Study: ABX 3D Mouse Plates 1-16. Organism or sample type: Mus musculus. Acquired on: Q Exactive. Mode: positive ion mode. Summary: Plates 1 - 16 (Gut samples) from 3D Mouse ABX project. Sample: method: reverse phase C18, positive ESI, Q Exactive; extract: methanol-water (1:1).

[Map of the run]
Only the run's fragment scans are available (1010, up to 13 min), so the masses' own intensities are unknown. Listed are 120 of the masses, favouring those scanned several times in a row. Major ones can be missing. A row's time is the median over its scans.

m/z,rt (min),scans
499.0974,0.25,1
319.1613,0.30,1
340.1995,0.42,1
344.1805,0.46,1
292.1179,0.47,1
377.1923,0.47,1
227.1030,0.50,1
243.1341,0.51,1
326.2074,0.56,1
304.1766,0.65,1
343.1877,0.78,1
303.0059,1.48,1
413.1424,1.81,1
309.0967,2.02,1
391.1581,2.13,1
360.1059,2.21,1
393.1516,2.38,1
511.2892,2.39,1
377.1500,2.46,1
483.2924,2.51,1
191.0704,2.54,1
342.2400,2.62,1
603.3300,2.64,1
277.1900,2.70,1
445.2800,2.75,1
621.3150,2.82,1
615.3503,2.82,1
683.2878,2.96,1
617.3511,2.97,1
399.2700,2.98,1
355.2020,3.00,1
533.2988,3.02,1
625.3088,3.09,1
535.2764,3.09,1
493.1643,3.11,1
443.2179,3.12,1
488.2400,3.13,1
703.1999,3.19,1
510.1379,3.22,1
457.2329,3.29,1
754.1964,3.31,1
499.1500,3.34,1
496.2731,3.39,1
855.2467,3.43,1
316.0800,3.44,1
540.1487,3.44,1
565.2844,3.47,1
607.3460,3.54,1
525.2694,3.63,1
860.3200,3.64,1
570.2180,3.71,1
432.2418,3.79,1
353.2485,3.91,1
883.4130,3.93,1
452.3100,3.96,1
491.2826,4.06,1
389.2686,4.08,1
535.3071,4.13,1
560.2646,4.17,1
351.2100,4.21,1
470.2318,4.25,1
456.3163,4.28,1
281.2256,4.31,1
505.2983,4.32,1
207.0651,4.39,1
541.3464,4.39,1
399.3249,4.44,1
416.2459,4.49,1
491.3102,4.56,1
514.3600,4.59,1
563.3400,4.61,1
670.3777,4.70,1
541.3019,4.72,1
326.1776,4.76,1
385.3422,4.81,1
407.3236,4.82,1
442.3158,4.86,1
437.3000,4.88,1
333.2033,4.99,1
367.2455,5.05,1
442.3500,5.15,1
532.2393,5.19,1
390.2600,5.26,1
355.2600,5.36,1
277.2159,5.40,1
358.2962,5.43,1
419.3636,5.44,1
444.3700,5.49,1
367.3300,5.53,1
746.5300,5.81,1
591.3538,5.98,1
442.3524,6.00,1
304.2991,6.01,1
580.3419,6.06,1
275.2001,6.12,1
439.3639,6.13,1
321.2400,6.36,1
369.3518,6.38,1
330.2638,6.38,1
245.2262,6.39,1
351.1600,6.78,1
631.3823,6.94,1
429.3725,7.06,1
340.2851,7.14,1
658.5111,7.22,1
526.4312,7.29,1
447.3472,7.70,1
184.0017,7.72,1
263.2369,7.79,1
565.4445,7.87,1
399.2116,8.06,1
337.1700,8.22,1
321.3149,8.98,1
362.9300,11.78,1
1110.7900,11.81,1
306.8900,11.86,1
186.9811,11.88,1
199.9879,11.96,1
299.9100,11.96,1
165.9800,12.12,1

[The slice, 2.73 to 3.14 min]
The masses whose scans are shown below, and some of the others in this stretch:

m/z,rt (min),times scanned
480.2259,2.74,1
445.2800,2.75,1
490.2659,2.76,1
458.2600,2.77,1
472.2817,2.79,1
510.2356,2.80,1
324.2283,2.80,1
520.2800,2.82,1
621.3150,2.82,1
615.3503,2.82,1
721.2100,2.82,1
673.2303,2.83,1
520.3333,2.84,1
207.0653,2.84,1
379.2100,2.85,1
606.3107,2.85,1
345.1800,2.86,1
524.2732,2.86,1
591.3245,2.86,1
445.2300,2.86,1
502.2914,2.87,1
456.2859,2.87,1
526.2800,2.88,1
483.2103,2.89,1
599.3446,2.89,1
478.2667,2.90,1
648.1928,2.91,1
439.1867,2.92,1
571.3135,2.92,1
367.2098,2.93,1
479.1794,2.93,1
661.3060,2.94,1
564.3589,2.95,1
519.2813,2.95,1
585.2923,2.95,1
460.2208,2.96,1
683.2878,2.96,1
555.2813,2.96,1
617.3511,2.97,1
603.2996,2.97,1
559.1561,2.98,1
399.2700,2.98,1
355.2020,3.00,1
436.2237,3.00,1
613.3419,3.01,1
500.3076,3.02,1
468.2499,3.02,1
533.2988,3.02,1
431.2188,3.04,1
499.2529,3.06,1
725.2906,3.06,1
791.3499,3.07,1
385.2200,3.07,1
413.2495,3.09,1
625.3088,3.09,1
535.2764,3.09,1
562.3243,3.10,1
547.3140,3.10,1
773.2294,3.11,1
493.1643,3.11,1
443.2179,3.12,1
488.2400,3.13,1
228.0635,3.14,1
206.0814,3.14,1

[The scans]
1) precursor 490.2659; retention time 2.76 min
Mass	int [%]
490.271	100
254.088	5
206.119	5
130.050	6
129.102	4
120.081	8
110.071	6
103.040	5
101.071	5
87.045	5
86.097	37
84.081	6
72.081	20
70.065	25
Small ions: 130.050 C5H8NO3+, 129.102 C6H13N2O+, 120.081 C8H10N+, 110.071 C5H8N3+, 103.040 C4H7O3+, 101.071 C4H9N2O+, 87.045 C4H7O2+, 86.097 C5H12N+, 84.081 C5H10N+, 72.081 C4H10N+, 70.065 C4H8N+. Tentative formulas, best first: C24H36N5O6+, score 0.23.

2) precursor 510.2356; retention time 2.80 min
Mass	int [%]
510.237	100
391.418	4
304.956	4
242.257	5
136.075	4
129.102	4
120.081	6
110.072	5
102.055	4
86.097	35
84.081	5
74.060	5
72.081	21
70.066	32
Ion formula probably C26H37KN3O5+. This ion alone may not settle the call. Estimated probability 0.74.
Assigned peaks:
- 510.237 C26H37KN3O5+ (precursor)
- 136.075 C8H10NO+
- 129.102 C6H13N2O+
- 120.081 C8H10N+
- 110.072 C5H8N3+
- 102.055 C4H8NO2+
- 86.097 C5H12N+
- 84.081 C5H10N+
- 74.060 C3H8NO+
- 72.081 C4H10N+
- 70.066 C4H8N+

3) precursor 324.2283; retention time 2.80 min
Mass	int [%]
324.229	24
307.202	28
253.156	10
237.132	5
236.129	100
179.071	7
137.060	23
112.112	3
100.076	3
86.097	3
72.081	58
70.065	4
Likely formula C17H29N3O3 ([M+H]+, ion C17H30N3O3+). Estimated probability 0.99. Class: Phenols.
Chance of each structure for C17H29N3O3 [M+H]+:
- COc1cc(CCC(=O)NCCCNCCCCN)ccc1O (in silico) 0.19
- COc1cc(CCC(=O)NCCCCNCCCN)ccc1O (in silico) 0.03
- something else 0.78
Assigned peaks:
- 324.229 C17H30N3O3+ (precursor)
- 307.202 C17H27N2O3+ (NH3 lost)
- 253.156 C13H21N2O3+ (C4H9N lost)
- 236.129 C13H18NO3+ (C4H12N2 lost)
- 179.071 C10H11O3+ (C7H19N3 lost)
- 137.060 C8H9O2+ (C9H21N3O lost)
- 72.081 C4H10N+

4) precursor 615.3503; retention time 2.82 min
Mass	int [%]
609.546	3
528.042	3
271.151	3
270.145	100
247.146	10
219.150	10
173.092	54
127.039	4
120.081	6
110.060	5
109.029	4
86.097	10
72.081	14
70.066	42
Small ions: 173.092 C7H13N2O3+, 120.081 C8H10N+, 86.097 C5H12N+, 72.081 C4H10N+, 70.066 C4H8N+.

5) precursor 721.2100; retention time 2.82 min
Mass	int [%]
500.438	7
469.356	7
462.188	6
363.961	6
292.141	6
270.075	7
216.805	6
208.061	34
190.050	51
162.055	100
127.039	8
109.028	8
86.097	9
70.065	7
Small ions: 127.039 C6H7O3+, 109.028 C6H5O2+, 86.097 C5H12N+, 70.065 C4H8N+.

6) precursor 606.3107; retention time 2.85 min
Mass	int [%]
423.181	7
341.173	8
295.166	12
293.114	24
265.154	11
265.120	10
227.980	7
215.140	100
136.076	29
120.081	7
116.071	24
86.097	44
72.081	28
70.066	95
Likely formula C29H43N5O9 ([M+H]+, ion C29H44N5O9+). Estimated probability 0.92. Class: Polypeptides.
Chance of each structure for C29H43N5O9 [M+H]+:
- CC(C)C(NC(=O)C1CCCN1C(=O)C(NC(=O)C(CCC(=O)O)NC(=O)C(N)Cc1ccc(O)cc1)C(C)C)C(=O)O (in silico) 0.20
- something else 0.80
Assigned peaks:
- 295.166 C15H23N2O4+
- 293.114 C14H17N2O5+
- 265.154 C14H21N2O3+
- 215.140 C10H19N2O3+
- 136.076 C8H10NO+
- 120.081 C8H10N+
- 116.071 C5H10NO2+
- 86.097 C5H12N+
- 72.081 C4H10N+
- 70.066 C4H8N+

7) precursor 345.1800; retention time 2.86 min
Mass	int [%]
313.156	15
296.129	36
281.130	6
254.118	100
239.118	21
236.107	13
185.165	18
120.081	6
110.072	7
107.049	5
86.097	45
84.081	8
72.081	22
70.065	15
Ion formula probably C19H25N2O4+. Estimated probability 0.76.
Assigned peaks:
- 313.156 C18H21N2O3+ (CH4O lost)
- 296.129 C18H18NO3+
- 281.130 C17H17N2O2+
- 254.118 C16H16NO2+ (C3H9NO2 lost)
- 239.118 C15H15N2O+ (C4H10O3 lost)
- 236.107 C16H14NO+
- 120.081 C8H10N+
- 107.049 C7H7O+
- 86.097 C5H12N+
- 84.081 C5H10N+
- 72.081 C4H10N+
- 70.065 C4H8N+

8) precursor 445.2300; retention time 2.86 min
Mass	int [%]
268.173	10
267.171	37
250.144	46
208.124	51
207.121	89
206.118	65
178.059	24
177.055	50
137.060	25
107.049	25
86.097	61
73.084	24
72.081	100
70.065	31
Small ions: 137.060 C8H9O2+, 107.049 C7H7O+, 86.097 C5H12N+, 72.081 C4H10N+, 70.065 C4H8N+.

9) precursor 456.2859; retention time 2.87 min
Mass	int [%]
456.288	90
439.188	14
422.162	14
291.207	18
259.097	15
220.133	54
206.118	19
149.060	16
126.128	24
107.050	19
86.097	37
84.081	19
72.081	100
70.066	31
The ion is C26H38N3O4+. Estimated probability 0.97. Class: Phenols.
Assigned peaks:
- 456.288 C26H38N3O4+ (precursor)
- 291.207 C17H27N2O2+ (C9H11NO2 lost)
- 259.097 C15H15O4+ (C11H23N3 lost)
- 220.133 C13H18NO2+
- 206.118 C12H16NO2+
- 149.060 C9H9O2+
- 126.128 C8H16N+
- 107.050 C7H7O+
- 86.097 C5H12N+
- 84.081 C5H10N+
- 72.081 C4H10N+
- 70.066 C4H8N+

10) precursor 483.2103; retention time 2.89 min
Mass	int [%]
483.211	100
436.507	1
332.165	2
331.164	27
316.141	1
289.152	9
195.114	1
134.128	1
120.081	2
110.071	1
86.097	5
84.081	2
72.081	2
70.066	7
Small ions: 120.081 C8H10N+, 110.071 C5H8N3+, 86.097 C5H12N+, 84.081 C5H10N+, 72.081 C4H10N+, 70.066 C4H8N+.

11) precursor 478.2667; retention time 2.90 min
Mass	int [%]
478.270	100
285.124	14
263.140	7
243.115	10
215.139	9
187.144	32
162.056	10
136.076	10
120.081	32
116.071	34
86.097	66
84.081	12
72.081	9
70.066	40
The ion is C26H37N3NaO4+. This ion alone may not settle the call. Estimated probability 0.92.
Assigned peaks:
- 478.270 C26H37N3NaO4+ (precursor)
- 285.124 C16H17N2O3+ (C10H20NNaO lost)
- 215.139 C10H19N2O3+
- 187.144 C9H19N2O2+
- 162.056 C9H8NO2+
- 136.076 C8H10NO+
- 120.081 C8H10N+
- 116.071 C5H10NO2+
- 86.097 C5H12N+
- 84.081 C5H10N+
- 72.081 C4H10N+
- 70.066 C4H8N+

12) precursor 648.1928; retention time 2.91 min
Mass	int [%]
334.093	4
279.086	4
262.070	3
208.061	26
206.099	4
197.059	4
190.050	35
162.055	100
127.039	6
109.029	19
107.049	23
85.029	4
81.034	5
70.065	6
Likely formula C30H33NO15 ([M+H]+, ion C30H34NO15+). Estimated probability 0.79.
Assigned peaks:
- 334.093 C16H16NO7+
- 279.086 C14H15O6+
- 208.061 C10H10NO4+
- 190.050 C10H8NO3+
- 162.055 C9H8NO2+
- 127.039 C6H7O3+
- 109.029 C6H5O2+
- 107.049 C7H7O+
- 81.034 C5H5O+
- 70.065 C4H8N+

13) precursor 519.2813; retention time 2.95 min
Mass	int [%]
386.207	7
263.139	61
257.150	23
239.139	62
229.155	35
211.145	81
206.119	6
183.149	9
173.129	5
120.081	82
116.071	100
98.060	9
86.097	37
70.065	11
Likely formula C26H38N4O7 ([M+H]+, ion C26H39N4O7+). Estimated probability 0.96. Class: Carboxylic acids and derivatives.
Assigned peaks:
- 386.207 C21H28N3O4+ (C5H11NO3 lost)
- 263.139 C14H19N2O3+
- 257.150 C12H21N2O4+
- 239.139 C12H19N2O3+
- 229.155 C11H21N2O3+
- 211.145 C11H19N2O2+
- 206.119 C12H16NO2+
- 183.149 C10H19N2O+
- 173.129 C8H17N2O2+
- 120.081 C8H10N+
- 116.071 C5H10NO2+
- 98.060 C5H8NO+
- 86.097 C5H12N+
- 70.065 C4H8N+

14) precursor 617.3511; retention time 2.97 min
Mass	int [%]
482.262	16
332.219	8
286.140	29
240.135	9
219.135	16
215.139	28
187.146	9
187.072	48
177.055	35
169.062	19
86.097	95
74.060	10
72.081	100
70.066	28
Ion formula probably C27H49N6O10+. This ion alone may not settle the call. Estimated probability 0.75.
Assigned peaks:
- 482.262 C22H36N5O7+ (C5H13NO3 lost)
- 332.219 C15H30N3O5+
- 286.140 C12H20N3O5+
- 240.135 C11H18N3O3+
- 215.139 C10H19N2O3+
- 187.072 C7H11N2O4+
- 177.055 C10H9O3+
- 169.062 C7H9N2O3+
- 86.097 C5H12N+
- 74.060 C3H8NO+
- 72.081 C4H10N+
- 70.066 C4H8N+

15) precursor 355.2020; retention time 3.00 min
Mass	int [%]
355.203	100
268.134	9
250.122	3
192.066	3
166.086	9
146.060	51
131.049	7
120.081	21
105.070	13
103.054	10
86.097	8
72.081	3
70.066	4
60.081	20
Likely formula C21H27N2O3 ([M]+, ion C21H27N2O3+). Estimated probability 0.92. Class: Carboxylic acids and derivatives.
Chance of each structure for C21H27N2O3 [M]+:
- C[N+](C)(C)C(Cc1ccccc1)C(=O)NC(Cc1ccccc1)C(=O)O (in silico) 0.22
- something else 0.78
Assigned peaks:
- 355.203 C21H27N2O3+ (precursor)
- 268.134 C17H18NO2+ (C4H9NO lost)
- 250.122 C17H16NO+ (C4H11NO2 lost)
- 192.066 C10H10NO3+ (C11H17N lost)
- 166.086 C9H12NO2+ (C12H15NO lost)
- 146.060 C9H8NO+
- 131.049 C9H7O+
- 120.081 C8H10N+
- 105.070 C8H9+
- 103.054 C8H7+
- 86.097 C5H12N+
- 72.081 C4H10N+
- 70.066 C4H8N+
- 60.081 C3H10N+

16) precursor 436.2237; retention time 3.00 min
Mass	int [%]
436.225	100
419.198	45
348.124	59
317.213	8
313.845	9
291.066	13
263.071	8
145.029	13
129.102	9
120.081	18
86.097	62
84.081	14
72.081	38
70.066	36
Likely formula C25H29N3O4 ([M+H]+, ion C25H30N3O4+). This scan alone may not settle the call. Estimated probability 0.83.
Chance of each structure for C25H29N3O4 [M+H]+:
- Cadabicine, O=C1C=Cc2ccc(O)c(c2)Oc2ccc(cc2)C=CC(=O)NCCCNCCCCN1 0.17
- O=C1C=Cc2ccc(cc2)Oc2cc(ccc2O)C=CC(=O)NCCCNCCCCN1 (in silico) 0.05
- something else 0.78
Assigned peaks:
- 436.225 C25H30N3O4+ (precursor)
- 419.198 C25H27N2O4+ (NH3 lost)
- 348.124 C21H18NO4+ (C4H12N2 lost)
- 291.066 C18H11O4+ (C7H19N3 lost)
- 263.071 C17H11O3+ (C8H19N3O lost)
- 145.029 C9H5O2+
- 129.102 C6H13N2O+
- 120.081 C8H10N+
- 86.097 C5H12N+
- 84.081 C5H10N+
- 72.081 C4H10N+
- 70.066 C4H8N+

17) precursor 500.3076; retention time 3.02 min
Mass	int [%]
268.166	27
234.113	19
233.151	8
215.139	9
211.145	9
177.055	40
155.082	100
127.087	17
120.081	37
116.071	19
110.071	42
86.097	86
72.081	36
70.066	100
Ion formula probably C23H42N5O7+. Estimated probability 0.80.
Chance of each structure for C23H41N5O7 [M+H]+:
- CCC(C)C(NC(=O)C(NC(=O)C(CC(C)C)NC(=O)CNC(=O)C1CCCN1)C(C)O)C(=O)O (in silico) 0.05
- CCC(C)C(NC(=O)C(NC(=O)C(NC(=O)C1CCCN1C(=O)CN)C(C)O)C(C)CC)C(=O)O (in silico) 0.05
- CC(C)C(NC(=O)C(N)C(C)O)C(=O)N1CCCC1C(=O)N(C)CC(=O)N(C)C(C(=O)O)C(C)C 0.03
- something else 0.87
Assigned peaks:
- 268.166 C13H22N3O3+
- 234.113 C13H16NO3+
- 233.151 C10H21N2O4+
- 215.139 C10H19N2O3+
- 211.145 C11H19N2O2+
- 177.055 C10H9O3+
- 155.082 C7H11N2O2+
- 127.087 C6H11N2O+
- 120.081 C8H10N+
- 116.071 C5H10NO2+
- 110.071 C5H8N3+
- 86.097 C5H12N+
- 72.081 C4H10N+
- 70.066 C4H8N+

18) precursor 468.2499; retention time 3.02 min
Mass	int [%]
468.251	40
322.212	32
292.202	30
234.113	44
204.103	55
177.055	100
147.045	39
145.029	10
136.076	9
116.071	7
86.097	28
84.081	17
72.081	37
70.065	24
Tentatively COc1cc(C=CC(=O)N(CCCCN)CCCNC(=O)C=Cc2ccc(O)cc2)ccc1O or a related isomer (C26H33N3O5, [M+H]+). Estimated probability 0.52.
Chance of each structure for C26H33N3O5 [M+H]+:
- COc1cc(C=CC(=O)N(CCCCN)CCCNC(=O)C=Cc2ccc(O)cc2)ccc1O 0.24
- COc1cc(C=CC(=O)NCCCCNCCCNC(=O)C=Cc2ccc(O)cc2)ccc1O 0.08
- COc1cc(C=CC(=O)NCCCCN(CCCN)C(=O)C=Cc2ccc(O)cc2)ccc1O 0.03
- something else 0.65
Assigned peaks:
- 468.251 C26H34N3O5+ (precursor)
- 322.212 C17H28N3O3+ (C9H6O2 lost)
- 292.202 C16H26N3O2+ (C10H8O3 lost)
- 234.113 C13H16NO3+
- 204.103 C12H14NO2+
- 177.055 C10H9O3+
- 147.045 C9H7O2+
- 145.029 C9H5O2+
- 136.076 C8H10NO+
- 116.071 C5H10NO2+
- 86.097 C5H12N+
- 84.081 C5H10N+
- 72.081 C4H10N+
- 70.065 C4H8N+

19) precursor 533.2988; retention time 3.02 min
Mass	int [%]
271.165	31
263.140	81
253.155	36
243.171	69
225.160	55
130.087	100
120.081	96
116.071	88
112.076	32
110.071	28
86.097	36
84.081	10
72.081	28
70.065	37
The ion is C27H41N4O7+. Estimated probability 0.96.
Assigned peaks:
- 271.165 C13H23N2O4+
- 263.140 C14H19N2O3+
- 253.155 C13H21N2O3+
- 243.171 C12H23N2O3+
- 225.160 C12H21N2O2+
- 130.087 C6H12NO2+
- 120.081 C8H10N+
- 116.071 C5H10NO2+
- 112.076 C6H10NO+
- 110.071 C5H8N3+
- 86.097 C5H12N+
- 84.081 C5H10N+
- 72.081 C4H10N+
- 70.065 C4H8N+

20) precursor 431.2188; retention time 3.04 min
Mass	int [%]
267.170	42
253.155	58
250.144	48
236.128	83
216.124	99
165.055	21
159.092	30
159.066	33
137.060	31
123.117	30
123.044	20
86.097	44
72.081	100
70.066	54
Likely formula C23H30N2O6 ([M+H]+, ion C23H31N2O6+). Estimated probability 0.93. Class: Phenols.
Chance of each structure for C23H30N2O6 [M+H]+:
- COc1cc(CCC(=O)NCCCCNC(=O)CCc2ccc(O)c(O)c2)ccc1O (in silico) 0.18
- something else 0.82
Assigned peaks:
- 267.170 C14H23N2O3+ (C9H8O3 lost)
- 253.155 C13H21N2O3+ (C10H10O3 lost)
- 250.144 C14H20NO3+ (C9H11NO3 lost)
- 236.128 C13H18NO3+ (C10H13NO3 lost)
- 216.124 C10H18NO4+
- 165.055 C9H9O3+
- 159.092 C10H11N2+
- 159.066 C7H11O4+
- 137.060 C8H9O2+
- 123.117 C9H15+
- 123.044 C7H7O2+
- 86.097 C5H12N+
- 72.081 C4H10N+
- 70.066 C4H8N+

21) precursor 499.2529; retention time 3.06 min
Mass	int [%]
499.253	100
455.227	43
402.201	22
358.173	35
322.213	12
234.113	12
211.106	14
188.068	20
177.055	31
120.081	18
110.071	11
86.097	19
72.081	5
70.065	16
Likely formula C24H36N4O6 ([M+Na]+, ion C24H36N4NaO6+). Estimated probability 0.94.
Chance of each structure for C24H36N4O6 [M+Na]+:
- CCC(C)C(N)C(=O)NC(C(=O)NC(Cc1ccccc1)C(=O)N1CCCC1C(=O)O)C(C)O (in silico) 0.10
- CCC(C)C(NC(=O)C(N)C(C)O)C(=O)NC(Cc1ccccc1)C(=O)N1CCCC1C(=O)O (in silico) 0.04
- something else 0.86
Assigned peaks:
- 499.253 C24H36N4NaO6+ (precursor)
- 455.227 C22H32N4NaO5+ (C2H4O lost)
- 402.201 C19H29N3NaO5+ (C5H7NO lost)
- 358.173 C17H25N3NaO4+ (C7H11NO2 lost)
- 234.113 C13H16NO3+
- 211.106 C8H16N2NaO3+
- 188.068 C9H11NNaO2+
- 177.055 C10H9O3+
- 120.081 C8H10N+
- 110.071 C5H8N3+
- 86.097 C5H12N+
- 72.081 C4H10N+
- 70.065 C4H8N+

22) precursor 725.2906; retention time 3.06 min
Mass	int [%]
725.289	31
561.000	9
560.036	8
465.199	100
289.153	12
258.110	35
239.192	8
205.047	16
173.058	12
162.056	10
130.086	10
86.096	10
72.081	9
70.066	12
Ion formula probably C33H46KN6O10+. This ion alone may not settle the call. Estimated probability 0.66.
Assigned peaks:
- 725.289 C33H46KN6O10+ (precursor)
- 258.110 C10H21KNO4+
- 173.058 C6H14KO3+
- 162.056 C9H8NO2+
- 130.086 C6H12NO2+
- 86.096 C5H12N+
- 72.081 C4H10N+
- 70.066 C4H8N+

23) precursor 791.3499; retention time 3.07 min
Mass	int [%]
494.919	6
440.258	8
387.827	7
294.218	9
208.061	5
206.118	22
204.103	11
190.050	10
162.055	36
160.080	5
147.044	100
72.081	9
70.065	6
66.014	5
Small ions: 72.081 C4H10N+, 70.065 C4H8N+.

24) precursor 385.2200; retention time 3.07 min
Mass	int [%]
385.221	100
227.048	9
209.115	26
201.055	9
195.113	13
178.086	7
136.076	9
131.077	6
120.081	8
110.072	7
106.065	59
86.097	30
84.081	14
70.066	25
Small ions: 136.076 C8H10NO+, 120.081 C8H10N+, 110.072 C5H8N3+, 106.065 C7H8N+, 86.097 C5H12N+, 84.081 C5H10N+, 70.066 C4H8N+. Tentative formulas, best first: C16H29N6O5+, score 0.15.

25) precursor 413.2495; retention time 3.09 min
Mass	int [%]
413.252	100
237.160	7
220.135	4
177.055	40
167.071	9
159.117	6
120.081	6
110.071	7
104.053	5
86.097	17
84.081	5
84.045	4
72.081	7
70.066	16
Small ions: 159.117 C12H15+, 120.081 C8H10N+, 110.071 C5H8N3+, 86.097 C5H12N+, 84.081 C5H10N+, 84.045 C4H6NO+, 72.081 C4H10N+, 70.066 C4H8N+.

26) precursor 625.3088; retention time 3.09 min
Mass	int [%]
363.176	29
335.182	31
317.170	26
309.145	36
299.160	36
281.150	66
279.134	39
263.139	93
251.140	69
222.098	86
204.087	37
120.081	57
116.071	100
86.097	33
Likely formula C29H44N4O11 ([M+H]+, ion C29H45N4O11+). Estimated probability 0.94.
Chance of each structure for C29H44N4O11 [M+H]+:
- CCC(C)C(NC(=O)C(CO)NCC(=O)C(O)C(O)C(O)CO)C(=O)NC(Cc1ccccc1)C(=O)N1CCCC1C(=O)O (in silico) 0.07
- CC(C)CC(NC(=O)C(CO)NCC(=O)C(O)C(O)C(O)CO)C(=O)NC(Cc1ccccc1)C(=O)N1CCCC1C(=O)O (in silico) 0.05
- something else 0.88
Assigned peaks:
- 363.176 C15H27N2O8+
- 335.182 C14H27N2O7+
- 317.170 C14H25N2O6+
- 309.145 C15H21N2O5+
- 299.160 C14H23N2O5+
- 281.150 C14H21N2O4+
- 279.134 C14H19N2O4+
- 263.139 C14H19N2O3+
- 251.140 C13H19N2O3+
- 222.098 C8H16NO6+
- 204.087 C8H14NO5+
- 120.081 C8H10N+
- 116.071 C5H10NO2+
- 86.097 C5H12N+

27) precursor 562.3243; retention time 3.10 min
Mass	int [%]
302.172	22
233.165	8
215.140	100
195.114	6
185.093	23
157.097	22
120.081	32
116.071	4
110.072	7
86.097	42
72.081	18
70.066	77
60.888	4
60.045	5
The ion is C28H44N5O7+. Estimated probability 1.00. Class: Polypeptides.
Assigned peaks:
- 302.172 C13H24N3O5+
- 233.165 C14H21N2O+
- 215.140 C10H19N2O3+
- 185.093 C8H13N2O3+
- 157.097 C7H13N2O2+
- 120.081 C8H10N+
- 116.071 C5H10NO2+
- 110.072 C5H8N3+
- 86.097 C5H12N+
- 72.081 C4H10N+
- 70.066 C4H8N+
- 60.045 C2H6NO+

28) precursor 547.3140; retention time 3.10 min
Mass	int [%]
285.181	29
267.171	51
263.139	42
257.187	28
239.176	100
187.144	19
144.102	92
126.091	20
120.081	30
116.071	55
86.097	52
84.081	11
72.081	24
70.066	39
Small ions: 144.102 C7H14NO2+, 126.091 C7H12NO+, 120.081 C8H10N+, 116.071 C5H10NO2+, 86.097 C5H12N+, 84.081 C5H10N+, 72.081 C4H10N+, 70.066 C4H8N+.

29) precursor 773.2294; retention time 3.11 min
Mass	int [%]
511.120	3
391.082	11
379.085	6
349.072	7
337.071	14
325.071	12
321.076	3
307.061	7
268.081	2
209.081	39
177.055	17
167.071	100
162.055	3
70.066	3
The ion is C37H41O18+. Estimated probability 1.00. Class: Flavonoids.
Assigned peaks:
- 391.082 C22H15O7+
- 349.072 C20H13O6+
- 337.071 C19H13O6+
- 325.071 C18H13O6+
- 307.061 C18H11O5+
- 209.081 C11H13O4+
- 177.055 C10H9O3+
- 167.071 C9H11O3+

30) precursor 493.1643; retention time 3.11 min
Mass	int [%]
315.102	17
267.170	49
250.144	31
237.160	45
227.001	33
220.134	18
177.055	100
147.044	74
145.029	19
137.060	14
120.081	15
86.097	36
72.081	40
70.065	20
Small ions: 137.060 C8H9O2+, 120.081 C8H10N+, 86.097 C5H12N+, 72.081 C4H10N+, 70.065 C4H8N+. Tentative formulas, best first: C23H29N2O8S+, score 0.38.

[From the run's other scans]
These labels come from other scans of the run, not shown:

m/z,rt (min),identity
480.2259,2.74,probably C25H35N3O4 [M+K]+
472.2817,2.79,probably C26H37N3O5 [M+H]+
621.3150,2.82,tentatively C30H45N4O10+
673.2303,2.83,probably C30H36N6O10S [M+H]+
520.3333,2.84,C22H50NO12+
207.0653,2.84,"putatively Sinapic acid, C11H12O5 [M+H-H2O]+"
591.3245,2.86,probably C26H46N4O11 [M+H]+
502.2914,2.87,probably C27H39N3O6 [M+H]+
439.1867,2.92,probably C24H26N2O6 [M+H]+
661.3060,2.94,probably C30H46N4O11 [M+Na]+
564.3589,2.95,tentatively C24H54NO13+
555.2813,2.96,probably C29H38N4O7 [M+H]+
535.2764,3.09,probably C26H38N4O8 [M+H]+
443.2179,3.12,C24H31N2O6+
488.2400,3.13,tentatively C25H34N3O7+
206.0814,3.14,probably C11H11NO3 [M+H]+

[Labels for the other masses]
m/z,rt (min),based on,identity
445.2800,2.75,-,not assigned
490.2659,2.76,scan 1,not assigned
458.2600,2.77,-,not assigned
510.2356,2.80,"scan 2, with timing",probably [M+K]+ of the molecule that gives 472.2817 (C26H37N3O5)
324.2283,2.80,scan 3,probably C17H29N3O3 [M+H]+
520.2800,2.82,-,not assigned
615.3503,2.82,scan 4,not assigned
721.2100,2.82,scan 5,not assigned
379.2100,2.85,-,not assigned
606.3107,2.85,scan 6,probably C29H43N5O9 [M+H]+
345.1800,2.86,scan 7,tentatively C19H25N2O4+
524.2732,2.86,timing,probably [M+Na]+ of the molecule that gives 502.2914 (C27H39N3O6)
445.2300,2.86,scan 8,not assigned
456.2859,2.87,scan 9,C26H38N3O4+
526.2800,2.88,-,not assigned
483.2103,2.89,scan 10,not assigned
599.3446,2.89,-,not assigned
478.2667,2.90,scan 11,probably C26H37N3NaO4+
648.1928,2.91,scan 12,probably C30H33NO15 [M+H]+
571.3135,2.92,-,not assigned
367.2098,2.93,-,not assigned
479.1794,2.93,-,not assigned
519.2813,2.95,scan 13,probably C26H38N4O7 [M+H]+
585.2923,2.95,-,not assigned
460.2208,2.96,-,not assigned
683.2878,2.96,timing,probably [M+2Na-H]+ of the molecule that gives 661.3060 (C30H46N4O11)
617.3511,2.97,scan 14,tentatively C27H49N6O10+
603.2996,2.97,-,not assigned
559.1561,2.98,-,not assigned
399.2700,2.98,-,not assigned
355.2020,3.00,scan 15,probably C21H27N2O3 [M]+
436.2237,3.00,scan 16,probably C25H29N3O4 [M+H]+
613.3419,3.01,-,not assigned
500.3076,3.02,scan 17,tentatively C23H42N5O7+
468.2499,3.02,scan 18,"tentatively COc1cc(C=CC(=O)N(CCCCN)CCCNC(=O)C=Cc2ccc(O)cc2)ccc1O or an isomer, C26H33N3O5 [M+H]+"
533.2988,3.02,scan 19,C27H41N4O7+
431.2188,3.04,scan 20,probably C23H30N2O6 [M+H]+
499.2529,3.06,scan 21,probably C24H36N4O6 [M+Na]+
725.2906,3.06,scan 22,tentatively C33H46KN6O10+
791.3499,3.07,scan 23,not assigned
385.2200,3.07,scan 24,not assigned
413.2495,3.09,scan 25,not assigned
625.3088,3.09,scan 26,probably C29H44N4O11 [M+H]+
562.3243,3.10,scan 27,C28H44N5O7+
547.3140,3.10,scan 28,not assigned
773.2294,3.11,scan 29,C37H41O18+
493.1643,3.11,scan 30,not assigned
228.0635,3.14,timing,probably [M+Na]+ of the molecule that gives 206.0814 (C11H11NO3)

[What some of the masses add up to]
- At 2.79 min, 2 masses probably come from one molecule, C26H37N3O5: 472.2817 [M+H]+ and 510.2356 [M+K]+.
- At 2.87 min, 2 masses probably come from one molecule, C27H39N3O6: 502.2914 [M+H]+ and 524.2732 [M+Na]+.
- At 2.94 min, 2 masses probably come from one molecule, C30H46N4O11: 661.3060 [M+Na]+ and 683.2878 [M+2Na-H]+.
- At 3.14 min, 2 masses probably come from one molecule, C11H11NO3: 206.0814 [M+H]+ and 228.0635 [M+Na]+.